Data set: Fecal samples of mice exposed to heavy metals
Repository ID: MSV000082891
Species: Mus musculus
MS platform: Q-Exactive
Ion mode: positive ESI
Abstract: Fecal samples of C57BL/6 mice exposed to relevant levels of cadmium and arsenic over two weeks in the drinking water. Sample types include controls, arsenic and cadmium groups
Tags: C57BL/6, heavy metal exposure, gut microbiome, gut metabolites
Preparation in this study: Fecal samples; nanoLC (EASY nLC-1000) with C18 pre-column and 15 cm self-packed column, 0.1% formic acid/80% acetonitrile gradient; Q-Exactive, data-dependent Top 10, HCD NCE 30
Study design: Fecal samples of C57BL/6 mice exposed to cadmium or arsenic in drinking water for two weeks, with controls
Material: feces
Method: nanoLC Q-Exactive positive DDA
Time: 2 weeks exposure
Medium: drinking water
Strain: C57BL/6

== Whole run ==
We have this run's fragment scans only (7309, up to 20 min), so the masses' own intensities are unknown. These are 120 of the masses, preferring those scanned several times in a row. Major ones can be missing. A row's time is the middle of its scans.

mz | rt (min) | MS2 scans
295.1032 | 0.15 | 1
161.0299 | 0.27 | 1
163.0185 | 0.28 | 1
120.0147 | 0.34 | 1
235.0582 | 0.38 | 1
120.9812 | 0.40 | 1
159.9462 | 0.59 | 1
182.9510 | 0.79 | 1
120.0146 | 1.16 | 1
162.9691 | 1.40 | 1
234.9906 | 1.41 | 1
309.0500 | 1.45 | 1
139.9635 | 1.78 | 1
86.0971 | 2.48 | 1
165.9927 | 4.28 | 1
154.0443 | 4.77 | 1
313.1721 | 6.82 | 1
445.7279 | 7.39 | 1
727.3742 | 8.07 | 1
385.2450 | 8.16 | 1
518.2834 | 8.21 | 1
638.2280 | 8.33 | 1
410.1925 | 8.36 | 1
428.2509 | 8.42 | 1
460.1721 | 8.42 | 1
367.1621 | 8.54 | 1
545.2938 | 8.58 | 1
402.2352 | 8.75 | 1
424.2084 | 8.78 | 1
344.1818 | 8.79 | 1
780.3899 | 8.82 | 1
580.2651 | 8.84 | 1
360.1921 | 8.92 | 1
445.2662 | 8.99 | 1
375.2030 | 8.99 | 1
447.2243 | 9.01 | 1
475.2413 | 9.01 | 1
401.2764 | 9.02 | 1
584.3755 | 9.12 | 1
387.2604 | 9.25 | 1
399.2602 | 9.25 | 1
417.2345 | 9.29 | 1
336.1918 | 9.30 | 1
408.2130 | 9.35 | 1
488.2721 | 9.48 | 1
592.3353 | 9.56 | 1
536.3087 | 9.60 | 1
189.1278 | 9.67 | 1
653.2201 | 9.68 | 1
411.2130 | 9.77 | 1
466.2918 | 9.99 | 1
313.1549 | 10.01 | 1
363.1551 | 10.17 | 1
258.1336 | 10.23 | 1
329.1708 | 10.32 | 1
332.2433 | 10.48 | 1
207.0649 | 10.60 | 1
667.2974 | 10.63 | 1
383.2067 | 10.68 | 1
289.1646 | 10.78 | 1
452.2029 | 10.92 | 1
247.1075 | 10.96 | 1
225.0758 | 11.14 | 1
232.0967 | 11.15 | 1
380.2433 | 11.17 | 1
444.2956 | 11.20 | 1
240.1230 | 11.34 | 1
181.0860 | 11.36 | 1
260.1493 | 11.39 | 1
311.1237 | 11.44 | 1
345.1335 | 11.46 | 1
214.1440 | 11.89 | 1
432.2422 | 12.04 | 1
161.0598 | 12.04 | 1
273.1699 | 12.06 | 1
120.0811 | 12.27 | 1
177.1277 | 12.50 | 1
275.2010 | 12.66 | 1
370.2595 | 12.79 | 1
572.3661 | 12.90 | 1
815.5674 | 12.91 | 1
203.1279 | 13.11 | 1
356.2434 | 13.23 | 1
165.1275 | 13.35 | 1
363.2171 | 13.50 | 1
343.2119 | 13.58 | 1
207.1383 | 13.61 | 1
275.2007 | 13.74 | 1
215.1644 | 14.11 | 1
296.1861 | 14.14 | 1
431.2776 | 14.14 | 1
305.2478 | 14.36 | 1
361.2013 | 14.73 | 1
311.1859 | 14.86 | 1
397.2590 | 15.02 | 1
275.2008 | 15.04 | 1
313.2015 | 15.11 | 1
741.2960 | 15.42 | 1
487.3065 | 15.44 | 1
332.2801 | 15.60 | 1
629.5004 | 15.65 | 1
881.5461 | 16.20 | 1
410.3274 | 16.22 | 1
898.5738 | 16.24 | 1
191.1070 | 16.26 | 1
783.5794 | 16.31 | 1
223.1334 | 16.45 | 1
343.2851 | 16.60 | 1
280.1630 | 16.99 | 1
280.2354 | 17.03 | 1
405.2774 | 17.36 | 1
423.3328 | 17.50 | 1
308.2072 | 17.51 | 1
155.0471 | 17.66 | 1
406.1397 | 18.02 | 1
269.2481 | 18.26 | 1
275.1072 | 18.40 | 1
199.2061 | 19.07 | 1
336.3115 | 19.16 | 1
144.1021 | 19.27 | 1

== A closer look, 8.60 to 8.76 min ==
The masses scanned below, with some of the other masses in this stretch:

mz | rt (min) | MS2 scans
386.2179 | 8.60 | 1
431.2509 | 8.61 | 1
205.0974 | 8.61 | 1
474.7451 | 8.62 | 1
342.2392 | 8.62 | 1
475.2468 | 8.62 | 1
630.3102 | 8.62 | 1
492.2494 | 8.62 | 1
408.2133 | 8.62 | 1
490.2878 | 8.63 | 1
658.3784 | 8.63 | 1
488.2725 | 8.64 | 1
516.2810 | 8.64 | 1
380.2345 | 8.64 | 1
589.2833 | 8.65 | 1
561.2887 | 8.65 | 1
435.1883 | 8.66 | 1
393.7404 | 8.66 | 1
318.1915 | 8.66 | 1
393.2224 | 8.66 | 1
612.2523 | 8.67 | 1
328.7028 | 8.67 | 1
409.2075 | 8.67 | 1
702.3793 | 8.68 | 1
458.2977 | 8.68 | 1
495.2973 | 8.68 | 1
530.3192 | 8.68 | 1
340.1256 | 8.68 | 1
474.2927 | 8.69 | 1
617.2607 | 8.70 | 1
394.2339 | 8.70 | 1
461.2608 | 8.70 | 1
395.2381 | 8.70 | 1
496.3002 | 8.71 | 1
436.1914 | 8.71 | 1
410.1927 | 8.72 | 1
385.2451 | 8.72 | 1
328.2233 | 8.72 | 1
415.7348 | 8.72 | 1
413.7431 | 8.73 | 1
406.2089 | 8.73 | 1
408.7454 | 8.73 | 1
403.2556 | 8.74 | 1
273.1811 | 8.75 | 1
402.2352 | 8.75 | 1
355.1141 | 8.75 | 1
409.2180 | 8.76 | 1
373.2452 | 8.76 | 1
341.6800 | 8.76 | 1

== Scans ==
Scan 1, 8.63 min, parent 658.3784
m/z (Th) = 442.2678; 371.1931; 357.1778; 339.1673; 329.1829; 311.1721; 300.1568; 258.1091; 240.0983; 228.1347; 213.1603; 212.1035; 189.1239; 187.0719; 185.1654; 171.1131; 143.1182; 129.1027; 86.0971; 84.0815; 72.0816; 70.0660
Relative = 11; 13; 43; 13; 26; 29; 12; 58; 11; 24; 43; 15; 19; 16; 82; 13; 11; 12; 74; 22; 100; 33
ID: Low-mass fragments fit 86.0971 C5H12N+, 84.0815 C5H10N+, 72.0816 C4H10N+, 70.0660 C4H8N+. Possible markers: 86.0971 (leucine or isoleucine immonium), 84.0815 (lysine or pipecolate immonium), 70.0660 (proline immonium).

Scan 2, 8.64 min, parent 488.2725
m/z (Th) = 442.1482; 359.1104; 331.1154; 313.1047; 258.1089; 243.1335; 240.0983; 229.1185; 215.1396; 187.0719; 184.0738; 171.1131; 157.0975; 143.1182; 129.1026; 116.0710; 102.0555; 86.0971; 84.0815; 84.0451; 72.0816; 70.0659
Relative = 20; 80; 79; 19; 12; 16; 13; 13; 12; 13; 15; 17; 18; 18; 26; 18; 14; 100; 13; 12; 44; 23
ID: Ion C21H38N5O8+, likely [M+H]+ of C21H37N5O8; structure open. A better scan would help confirm this. Confidence 0.90.
Fragment ions: 331.1154: C13H19N2O8+; 313.1047: C13H17N2O7+; 258.1089: C10H16N3O5+; 243.1335: C9H17N5O3+•; 240.0983: C10H14N3O4+; 229.1185: C10H17N2O4+; 215.1396: C10H19N2O3+; 187.0719: C7H11N2O4+; 171.1131: C8H15N2O2+; 157.0975: C7H13N2O2+; 143.1182: C7H15N2O+; 129.1026: C6H13N2O+; 116.0710: C5H10NO2+; 102.0555: C4H8NO2+; 86.0971: C5H12N+; 84.0815: C5H10N+; 84.0451: C4H6NO+; 72.0816: C4H10N+; 70.0659: C4H8N+

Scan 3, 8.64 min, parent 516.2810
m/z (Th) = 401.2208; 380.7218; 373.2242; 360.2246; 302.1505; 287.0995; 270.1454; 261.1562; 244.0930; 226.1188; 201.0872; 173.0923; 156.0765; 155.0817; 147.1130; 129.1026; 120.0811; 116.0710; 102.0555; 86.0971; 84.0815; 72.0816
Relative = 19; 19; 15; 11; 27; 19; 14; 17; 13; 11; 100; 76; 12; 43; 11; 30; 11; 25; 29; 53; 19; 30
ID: Low-mass fragments fit 173.0923 C7H13N2O3+, 147.1130 C6H15N2O2+, 120.0811 C8H10N+, 116.0710 C5H10NO2+, 102.0555 C4H8NO2+, 86.0971 C5H12N+, 84.0815 C5H10N+, 72.0816 C4H10N+. Possible markers: 86.0971 (leucine or isoleucine immonium), 84.0815 (lysine or pipecolate immonium).

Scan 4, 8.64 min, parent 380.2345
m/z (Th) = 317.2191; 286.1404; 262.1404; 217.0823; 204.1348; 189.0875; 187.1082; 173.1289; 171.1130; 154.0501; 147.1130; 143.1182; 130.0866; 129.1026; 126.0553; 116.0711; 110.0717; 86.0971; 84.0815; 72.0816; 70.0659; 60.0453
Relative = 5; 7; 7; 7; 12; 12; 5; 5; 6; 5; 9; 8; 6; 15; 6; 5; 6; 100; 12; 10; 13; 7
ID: Low-mass fragments fit 147.1130 C6H15N2O2+, 110.0717 C5H8N3+, 86.0971 C5H12N+, 84.0815 C5H10N+, 72.0816 C4H10N+, 70.0659 C4H8N+, 60.0453 C2H6NO+. Possible markers: 86.0971 (leucine or isoleucine immonium). Tentative formulas, best first: C23H30N3O2+ 0.23.

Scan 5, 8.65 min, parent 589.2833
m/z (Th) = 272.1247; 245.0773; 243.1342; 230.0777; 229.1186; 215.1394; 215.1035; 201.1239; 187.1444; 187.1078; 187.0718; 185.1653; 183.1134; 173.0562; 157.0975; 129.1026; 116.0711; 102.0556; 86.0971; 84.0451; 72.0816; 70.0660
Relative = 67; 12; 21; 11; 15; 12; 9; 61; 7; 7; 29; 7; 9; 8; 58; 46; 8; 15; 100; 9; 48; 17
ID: Ion C24H41N6O11+, likely [M+H]+ of C24H40N6O11; structure open. Confidence 0.92. Class: Polypeptides. A better scan would help confirm this.
Fragment ions: 272.1247: C11H18N3O5+; 245.0773: C9H13N2O6+; 243.1342: C11H19N2O4+; 230.0777: C8H12N3O5+; 229.1186: C10H17N2O4+; 215.1394: C10H19N2O3+; 215.1035: C9H15N2O4+; 201.1239: C9H17N2O3+; 187.1444: C9H19N2O2+; 187.1078: C8H15N2O3+; 187.0718: C7H11N2O4+; 185.1653: C10H21N2O+; 183.1134: C9H15N2O2+; 173.0562: C6H9N2O4+; 157.0975: C7H13N2O2+; 129.1026: C6H13N2O+; 116.0711: C5H10NO2+; 102.0556: C4H8NO2+; 86.0971: C5H12N+; 84.0451: C4H6NO+; 72.0816: C4H10N+; 70.0660: C4H8N+

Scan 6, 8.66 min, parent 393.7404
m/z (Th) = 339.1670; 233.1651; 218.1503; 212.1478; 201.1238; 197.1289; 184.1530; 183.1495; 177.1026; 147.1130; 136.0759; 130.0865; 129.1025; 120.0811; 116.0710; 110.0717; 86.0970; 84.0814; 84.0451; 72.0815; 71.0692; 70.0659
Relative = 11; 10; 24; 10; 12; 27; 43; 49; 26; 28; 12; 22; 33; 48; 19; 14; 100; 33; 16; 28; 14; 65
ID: Low-mass fragments fit 147.1130 C6H15N2O2+, 120.0811 C8H10N+, 116.0710 C5H10NO2+, 110.0717 C5H8N3+, 86.0970 C5H12N+, 84.0814 C5H10N+, 84.0451 C4H6NO+, 72.0815 C4H10N+, 70.0659 C4H8N+. Possible markers: 120.0811 (phenylalanine immonium), 86.0970 (leucine or isoleucine immonium), 84.0814 (lysine or pipecolate immonium).

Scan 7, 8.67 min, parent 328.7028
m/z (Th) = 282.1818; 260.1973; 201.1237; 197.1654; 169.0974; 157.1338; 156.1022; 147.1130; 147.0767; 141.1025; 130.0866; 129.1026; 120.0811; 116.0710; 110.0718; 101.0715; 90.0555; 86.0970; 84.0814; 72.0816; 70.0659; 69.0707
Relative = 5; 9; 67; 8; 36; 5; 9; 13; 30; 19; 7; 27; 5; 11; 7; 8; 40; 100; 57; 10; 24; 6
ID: Low-mass fragments fit 116.0710 C5H10NO2+, 110.0718 C5H8N3+, 101.0715 C4H9N2O+, 90.0555 C3H8NO2+, 86.0970 C5H12N+, 84.0814 C5H10N+, 72.0816 C4H10N+, 70.0659 C4H8N+, 69.0707 C5H9+. Possible markers: 86.0970 (leucine or isoleucine immonium), 84.0814 (lysine or pipecolate immonium), 70.0659 (proline immonium).

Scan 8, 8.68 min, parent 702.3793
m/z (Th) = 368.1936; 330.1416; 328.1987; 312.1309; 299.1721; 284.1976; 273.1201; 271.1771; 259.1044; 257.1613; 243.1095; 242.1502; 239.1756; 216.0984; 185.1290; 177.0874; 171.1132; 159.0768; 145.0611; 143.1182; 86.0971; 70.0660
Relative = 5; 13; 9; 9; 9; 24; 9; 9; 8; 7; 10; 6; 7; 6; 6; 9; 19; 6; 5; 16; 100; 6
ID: Ion formula probably C29H52N9O11+. Another ion of the same compound would help confirm this. Confidence 0.50.
Fragment ions: 284.1976: C14H26N3O3+; 271.1771: C12H23N4O3+; 257.1613: C11H21N4O3+; 242.1502: C11H20N3O3+; 239.1756: C13H23N2O2+; 216.0984: C8H14N3O4+; 185.1290: C9H17N2O2+; 177.0874: C6H13N2O4+; 171.1132: C8H15N2O2+; 159.0768: C6H11N2O3+; 145.0611: C5H9N2O3+; 143.1182: C7H15N2O+; 86.0971: C5H12N+; 70.0660: C4H8N+

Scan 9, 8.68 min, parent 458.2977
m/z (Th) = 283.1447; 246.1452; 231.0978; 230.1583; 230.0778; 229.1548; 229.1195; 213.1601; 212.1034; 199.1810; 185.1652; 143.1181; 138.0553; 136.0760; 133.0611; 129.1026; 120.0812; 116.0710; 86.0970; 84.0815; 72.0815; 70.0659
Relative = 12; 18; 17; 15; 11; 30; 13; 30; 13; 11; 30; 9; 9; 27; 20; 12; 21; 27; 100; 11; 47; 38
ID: Ion C21H40N5O6+, likely [M+H]+ of C21H39N5O6; structure open. Confidence 0.73.
Fragment ions: 246.1452: C10H20N3O4+; 231.0978: C9H15N2O5+; 230.0778: C8H12N3O5+; 229.1548: C11H21N2O3+; 229.1195: C10H17N2O4+; 213.1601: C11H21N2O2+; 212.1034: C9H14N3O3+; 199.1810: C11H23N2O+; 185.1652: C10H21N2O+; 143.1181: C7H15N2O+; 138.0553: C7H8NO2+; 136.0760: C8H10NO+; 133.0611: C4H9N2O3+; 129.1026: C6H13N2O+; 120.0812: C8H10N+; 116.0710: C5H10NO2+; 86.0970: C5H12N+; 84.0815: C5H10N+; 72.0815: C4H10N+; 70.0659: C4H8N+

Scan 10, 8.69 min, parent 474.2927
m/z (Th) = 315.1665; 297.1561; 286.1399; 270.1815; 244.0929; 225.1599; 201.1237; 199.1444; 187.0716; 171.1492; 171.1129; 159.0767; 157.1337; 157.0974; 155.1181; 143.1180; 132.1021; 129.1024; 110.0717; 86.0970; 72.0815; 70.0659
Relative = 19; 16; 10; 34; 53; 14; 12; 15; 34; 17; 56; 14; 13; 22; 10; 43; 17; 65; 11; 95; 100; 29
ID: Ion C21H40N5O7+, likely [M+H]+ of C21H39N5O7; structure open. Confidence 0.76.
Fragment ions: 315.1665: C13H23N4O5+; 297.1561: C13H21N4O4+; 286.1399: C12H20N3O5+; 270.1815: C13H24N3O3+; 244.0929: C9H14N3O5+; 225.1599: C12H21N2O2+; 201.1237: C9H17N2O3+; 199.1444: C10H19N2O2+; 187.0716: C7H11N2O4+; 171.1492: C9H19N2O+; 171.1129: C8H15N2O2+; 159.0767: C6H11N2O3+; 157.1337: C8H17N2O+; 157.0974: C7H13N2O2+; 155.1181: C8H15N2O+; 143.1180: C7H15N2O+; 132.1021: C6H14NO2+; 129.1024: C6H13N2O+; 110.0717: C5H8N3+; 86.0970: C5H12N+; 72.0815: C4H10N+; 70.0659: C4H8N+

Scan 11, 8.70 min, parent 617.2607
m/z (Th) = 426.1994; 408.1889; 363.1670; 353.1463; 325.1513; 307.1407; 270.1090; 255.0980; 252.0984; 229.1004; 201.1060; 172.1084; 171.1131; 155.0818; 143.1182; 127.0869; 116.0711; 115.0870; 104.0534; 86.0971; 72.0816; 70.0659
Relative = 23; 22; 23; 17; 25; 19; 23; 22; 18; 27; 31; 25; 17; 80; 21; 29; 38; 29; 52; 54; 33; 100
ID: Ion formula probably C25H41N6O10S+. Confidence 0.82.
Fragment ions: 270.1090: C11H16N3O5+; 255.0980: C11H15N2O5+; 252.0984: C11H14N3O4+; 201.1060: C9H17N2OS+; 172.1084: C7H14N3O2+; 171.1131: C8H15N2O2+; 155.0818: C7H11N2O2+; 143.1182: C7H15N2O+; 127.0869: C6H11N2O+; 116.0711: C5H10NO2+; 115.0870: C5H11N2O+; 104.0534: C4H10NS+; 86.0971: C5H12N+; 72.0816: C4H10N+; 70.0659: C4H8N+

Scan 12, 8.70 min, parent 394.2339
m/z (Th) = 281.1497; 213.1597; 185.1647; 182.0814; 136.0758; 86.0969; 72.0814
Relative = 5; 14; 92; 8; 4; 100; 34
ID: Tentatively Leu-Val-Tyr, CC(C)CC(N)C(=O)NC(C(=O)NC(Cc1ccc(O)cc1)C(=O)O)C(C)C or a related isomer (C20H31N3O5, [M+H]+). Confidence 0.52. Class: Polypeptides.
Ranked candidates for C20H31N3O5 [M+H]+: 41% Leu-Val-Tyr, CC(C)CC(N)C(=O)NC(C(=O)NC(Cc1ccc(O)cc1)C(=O)O)C(C)C; 12% Ile-Val-Tyr, CCC(C)C(N)C(=O)NC(C(=O)NC(Cc1ccc(O)cc1)C(=O)O)C(C)C; 47% something else
Fragment ions: 281.1497: C14H21N2O4+; 213.1597: C11H21N2O2+; 185.1647: C10H21N2O+; 182.0814: C9H12NO3+; 136.0758: C8H10NO+; 86.0969: C5H12N+; 72.0814: C4H10N+

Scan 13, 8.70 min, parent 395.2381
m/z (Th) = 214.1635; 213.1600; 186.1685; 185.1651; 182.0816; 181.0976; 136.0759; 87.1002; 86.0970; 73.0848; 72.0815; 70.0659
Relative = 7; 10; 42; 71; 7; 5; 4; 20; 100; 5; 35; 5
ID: Tentatively Leu-Val-Tyr, CC(C)CC(N)C(=O)NC(C(=O)NC(Cc1ccc(O)cc1)C(=O)O)C(C)C or a related isomer (C20H31N3O5, [M+H]+). Confidence 0.52. Class: Polypeptides. What was isolated is the M+1 isotope of that ion.

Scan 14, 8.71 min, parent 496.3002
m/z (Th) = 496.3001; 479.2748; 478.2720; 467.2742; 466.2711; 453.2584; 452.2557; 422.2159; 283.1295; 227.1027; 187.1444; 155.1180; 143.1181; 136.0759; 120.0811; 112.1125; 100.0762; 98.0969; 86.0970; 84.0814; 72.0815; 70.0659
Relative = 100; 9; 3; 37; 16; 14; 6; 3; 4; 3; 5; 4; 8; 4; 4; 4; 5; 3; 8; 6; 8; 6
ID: Mass differences fit NH3 to 479.2748. Low-mass fragments fit 120.0811 C8H10N+, 112.1125 C7H14N+, 100.0762 C5H10NO+, 98.0969 C6H12N+, 86.0970 C5H12N+, 84.0814 C5H10N+, 72.0815 C4H10N+, 70.0659 C4H8N+. Possible markers: 86.0970 (leucine or isoleucine immonium), 84.0814 (lysine or pipecolate immonium), 70.0659 (proline immonium).

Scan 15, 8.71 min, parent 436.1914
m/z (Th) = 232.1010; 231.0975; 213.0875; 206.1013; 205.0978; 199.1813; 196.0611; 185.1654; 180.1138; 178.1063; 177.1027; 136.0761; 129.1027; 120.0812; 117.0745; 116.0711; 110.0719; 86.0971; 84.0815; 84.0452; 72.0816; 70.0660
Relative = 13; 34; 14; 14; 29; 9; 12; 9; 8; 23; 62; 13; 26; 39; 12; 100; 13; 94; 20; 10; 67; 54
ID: Low-mass fragments fit 120.0812 C8H10N+, 116.0711 C5H10NO2+, 110.0719 C5H8N3+, 86.0971 C5H12N+, 84.0815 C5H10N+, 84.0452 C4H6NO+, 72.0816 C4H10N+, 70.0660 C4H8N+. Possible markers: 120.0812 (phenylalanine immonium), 86.0971 (leucine or isoleucine immonium), 84.0815 (lysine or pipecolate immonium). Tentative formulas, best first: C21H30N3O5S+ 0.22.

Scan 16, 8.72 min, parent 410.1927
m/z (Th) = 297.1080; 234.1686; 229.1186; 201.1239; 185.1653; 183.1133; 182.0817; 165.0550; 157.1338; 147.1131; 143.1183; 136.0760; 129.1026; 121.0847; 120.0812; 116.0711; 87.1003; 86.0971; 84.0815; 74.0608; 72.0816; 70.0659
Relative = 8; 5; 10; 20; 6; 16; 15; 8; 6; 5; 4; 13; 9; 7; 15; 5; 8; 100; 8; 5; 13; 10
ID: Tentatively Ile-Asp-Tyr, CCC(C)C(N)C(=O)NC(CC(=O)O)C(=O)NC(Cc1ccc(O)cc1)C(=O)O or a related isomer (C19H27N3O7, [M+H]+). Confidence 0.52. Class: Polypeptides.
Ranked candidates for C19H27N3O7 [M+H]+: 37% Ile-Asp-Tyr, CCC(C)C(N)C(=O)NC(CC(=O)O)C(=O)NC(Cc1ccc(O)cc1)C(=O)O; 8% Leu-Asp-Tyr, CC(C)CC(N)C(=O)NC(CC(=O)O)C(=O)NC(Cc1ccc(O)cc1)C(=O)O; 55% something else
Fragment ions: 297.1080: C13H17N2O6+; 229.1186: C10H17N2O4+; 201.1239: C9H17N2O3+; 185.1653: C10H21N2O+; 183.1133: C9H15N2O2+; 182.0817: C9H12NO3+; 165.0550: C9H9O3+; 157.1338: C8H17N2O+; 147.1131: C6H15N2O2+; 143.1183: C7H15N2O+; 136.0760: C8H10NO+; 129.1026: C6H13N2O+; 120.0812: C8H10N+; 116.0711: C5H10NO2+; 86.0971: C5H12N+; 84.0815: C5H10N+; 74.0608: C3H8NO+; 72.0816: C4H10N+; 70.0659: C4H8N+

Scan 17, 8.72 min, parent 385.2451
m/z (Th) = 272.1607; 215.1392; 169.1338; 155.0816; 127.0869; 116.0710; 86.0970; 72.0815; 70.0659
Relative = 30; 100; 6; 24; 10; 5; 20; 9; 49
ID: Ion C18H33N4O5+, likely [M+H]+ of C18H32N4O5; structure open. Confidence 0.98. Class: Polypeptides.
Ranked candidates for C18H32N4O5 [M+H]+: 11% CC(C)CC(N)C(=O)NCC(=O)N1CCCC1C(=O)NC(C(=O)O)C(C)C (in silico); 9% CCC(C)C(N)C(=O)NCC(=O)N1CCCC1C(=O)NC(C(=O)O)C(C)C (in silico); 80% something else
Fragment ions: 272.1607: C12H22N3O4+; 215.1392: C10H19N2O3+; 169.1338: C9H17N2O+; 155.0816: C7H11N2O2+; 127.0869: C6H11N2O+; 116.0710: C5H10NO2+; 86.0970: C5H12N+; 72.0815: C4H10N+; 70.0659: C4H8N+

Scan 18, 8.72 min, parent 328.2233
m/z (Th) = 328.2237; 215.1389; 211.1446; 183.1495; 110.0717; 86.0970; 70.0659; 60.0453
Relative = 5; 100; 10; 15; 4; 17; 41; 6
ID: Ion C16H30N3O4+, likely [M+H]+ of C16H29N3O4; structure open. Confidence 0.98.
Ranked candidates for C16H29N3O4 [M+H]+: 28% Ile-Pro-Val, CCC(C)C(N)C(=O)N1CCCC1C(=O)NC(C(=O)O)C(C)C; 10% Leu-Pro-Val, CC(C)CC(N)C(=O)N1CCCC1C(=O)NC(C(=O)O)C(C)C; 3% CCC(C)C(NC(=O)C1CCCN1C(=O)C(N)C(C)C)C(=O)O; 59% something else
Fragment ions: 328.2237: C16H30N3O4+ precursor; 215.1389: C10H19N2O3+; 211.1446: C11H19N2O2+; 183.1495: C10H19N2O+; 110.0717: C5H8N3+; 86.0970: C5H12N+; 70.0659: C4H8N+; 60.0453: C2H6NO+

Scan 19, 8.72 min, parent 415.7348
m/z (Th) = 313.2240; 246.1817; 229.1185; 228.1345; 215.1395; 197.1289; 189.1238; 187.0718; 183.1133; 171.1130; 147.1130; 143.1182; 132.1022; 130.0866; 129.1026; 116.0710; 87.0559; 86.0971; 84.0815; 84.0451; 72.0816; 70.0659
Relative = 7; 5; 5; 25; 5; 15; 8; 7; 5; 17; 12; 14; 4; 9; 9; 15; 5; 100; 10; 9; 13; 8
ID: Low-mass fragments fit 147.1130 C6H15N2O2+, 116.0710 C5H10NO2+, 87.0559 C3H7N2O+, 86.0971 C5H12N+, 84.0815 C5H10N+, 84.0451 C4H6NO+, 72.0816 C4H10N+, 70.0659 C4H8N+. Possible markers: 86.0971 (leucine or isoleucine immonium).

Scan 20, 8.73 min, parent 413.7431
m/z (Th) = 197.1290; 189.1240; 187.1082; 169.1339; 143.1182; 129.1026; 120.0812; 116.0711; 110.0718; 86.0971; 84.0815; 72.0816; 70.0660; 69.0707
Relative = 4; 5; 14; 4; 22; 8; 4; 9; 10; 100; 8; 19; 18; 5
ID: Low-mass fragments fit 116.0711 C5H10NO2+, 110.0718 C5H8N3+, 86.0971 C5H12N+, 84.0815 C5H10N+, 72.0816 C4H10N+, 70.0660 C4H8N+. Possible markers: 86.0971 (leucine or isoleucine immonium), 70.0660 (proline immonium).

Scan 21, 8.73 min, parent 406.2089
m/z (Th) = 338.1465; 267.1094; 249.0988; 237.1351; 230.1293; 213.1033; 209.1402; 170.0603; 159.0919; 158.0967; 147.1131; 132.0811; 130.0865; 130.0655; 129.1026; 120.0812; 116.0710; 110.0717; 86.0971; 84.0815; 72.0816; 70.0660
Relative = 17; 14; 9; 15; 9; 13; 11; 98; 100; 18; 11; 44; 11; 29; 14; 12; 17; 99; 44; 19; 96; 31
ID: Mass differences fit C5H8 to 338.1465. Low-mass fragments fit 159.0919 C10H11N2+, 158.0967 C11H12N+, 147.1131 C6H15N2O2+, 132.0811 C9H10N+, 130.0655 C9H8N+, 120.0812 C8H10N+, 116.0710 C5H10NO2+, 110.0717 C5H8N3+, 86.0971 C5H12N+, 84.0815 C5H10N+, 72.0816 C4H10N+, 70.0660 C4H8N+. Possible markers: 159.0919 (tryptophan immonium), 130.0655 (indole methylene), 110.0717 (histidine immonium). Tentative formulas, best first: C19H28N5O5+ 0.15.

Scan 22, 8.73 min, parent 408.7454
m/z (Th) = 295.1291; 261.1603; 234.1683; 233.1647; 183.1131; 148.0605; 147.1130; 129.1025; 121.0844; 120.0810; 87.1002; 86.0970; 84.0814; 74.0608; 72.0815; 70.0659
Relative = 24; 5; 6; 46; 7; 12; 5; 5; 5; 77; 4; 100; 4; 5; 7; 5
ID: Low-mass fragments fit 120.0810 C8H10N+, 86.0970 C5H12N+, 72.0815 C4H10N+. Possible markers: 120.0810 (phenylalanine immonium), 86.0970 (leucine or isoleucine immonium).

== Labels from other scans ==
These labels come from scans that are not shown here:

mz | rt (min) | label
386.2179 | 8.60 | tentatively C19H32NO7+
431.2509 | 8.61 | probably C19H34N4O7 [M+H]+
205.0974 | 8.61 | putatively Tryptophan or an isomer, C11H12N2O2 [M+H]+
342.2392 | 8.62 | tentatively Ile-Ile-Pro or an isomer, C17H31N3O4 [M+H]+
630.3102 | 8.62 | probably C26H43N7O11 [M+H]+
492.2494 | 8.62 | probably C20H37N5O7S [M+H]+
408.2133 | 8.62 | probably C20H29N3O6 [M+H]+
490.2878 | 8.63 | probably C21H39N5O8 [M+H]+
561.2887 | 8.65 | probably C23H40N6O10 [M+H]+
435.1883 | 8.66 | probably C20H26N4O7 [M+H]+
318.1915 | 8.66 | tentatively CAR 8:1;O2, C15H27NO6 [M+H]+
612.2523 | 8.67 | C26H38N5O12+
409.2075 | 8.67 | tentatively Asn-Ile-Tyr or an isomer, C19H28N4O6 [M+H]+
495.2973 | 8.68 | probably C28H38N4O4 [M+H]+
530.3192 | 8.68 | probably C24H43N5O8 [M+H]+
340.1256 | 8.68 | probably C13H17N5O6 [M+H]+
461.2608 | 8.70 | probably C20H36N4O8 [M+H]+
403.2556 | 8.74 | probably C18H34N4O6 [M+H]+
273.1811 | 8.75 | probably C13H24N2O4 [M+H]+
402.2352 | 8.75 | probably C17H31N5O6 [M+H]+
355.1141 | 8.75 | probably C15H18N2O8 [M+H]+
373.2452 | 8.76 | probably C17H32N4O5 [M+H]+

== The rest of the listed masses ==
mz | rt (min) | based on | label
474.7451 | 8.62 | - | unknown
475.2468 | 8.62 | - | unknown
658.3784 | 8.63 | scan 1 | unknown
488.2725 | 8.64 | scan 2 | probably C21H37N5O8 [M+H]+
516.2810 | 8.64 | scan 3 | unknown
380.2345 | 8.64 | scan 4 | unknown
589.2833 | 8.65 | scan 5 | probably C24H40N6O11 [M+H]+
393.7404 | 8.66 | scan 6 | unknown
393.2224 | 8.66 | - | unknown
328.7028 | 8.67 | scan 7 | unknown
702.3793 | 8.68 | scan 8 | tentatively C29H52N9O11+
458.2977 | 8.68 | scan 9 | probably C21H39N5O6 [M+H]+
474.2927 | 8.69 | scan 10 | probably C21H39N5O7 [M+H]+
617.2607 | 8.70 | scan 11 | tentatively C25H41N6O10S+
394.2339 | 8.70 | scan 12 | tentatively Leu-Val-Tyr or an isomer, C20H31N3O5 [M+H]+
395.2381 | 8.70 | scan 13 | perhaps an isotope peak of C20H32N3O5+
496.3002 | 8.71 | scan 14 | unknown
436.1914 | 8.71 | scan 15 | unknown
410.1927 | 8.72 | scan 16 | tentatively Ile-Asp-Tyr or an isomer, C19H27N3O7 [M+H]+
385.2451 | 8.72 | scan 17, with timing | probably [M+H-H2O]+ of the molecule that gives 403.2556 (C18H34N4O6)
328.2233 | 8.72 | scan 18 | probably C16H29N3O4 [M+H]+
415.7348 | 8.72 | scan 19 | unknown
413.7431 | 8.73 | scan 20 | unknown
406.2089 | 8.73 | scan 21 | unknown
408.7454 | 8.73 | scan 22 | unknown
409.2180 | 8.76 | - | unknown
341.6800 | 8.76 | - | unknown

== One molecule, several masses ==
- At 8.74 min, 2 masses probably come from one molecule, C18H34N4O6: 403.2556 [M+H]+ and 385.2451 [M+H-H2O]+.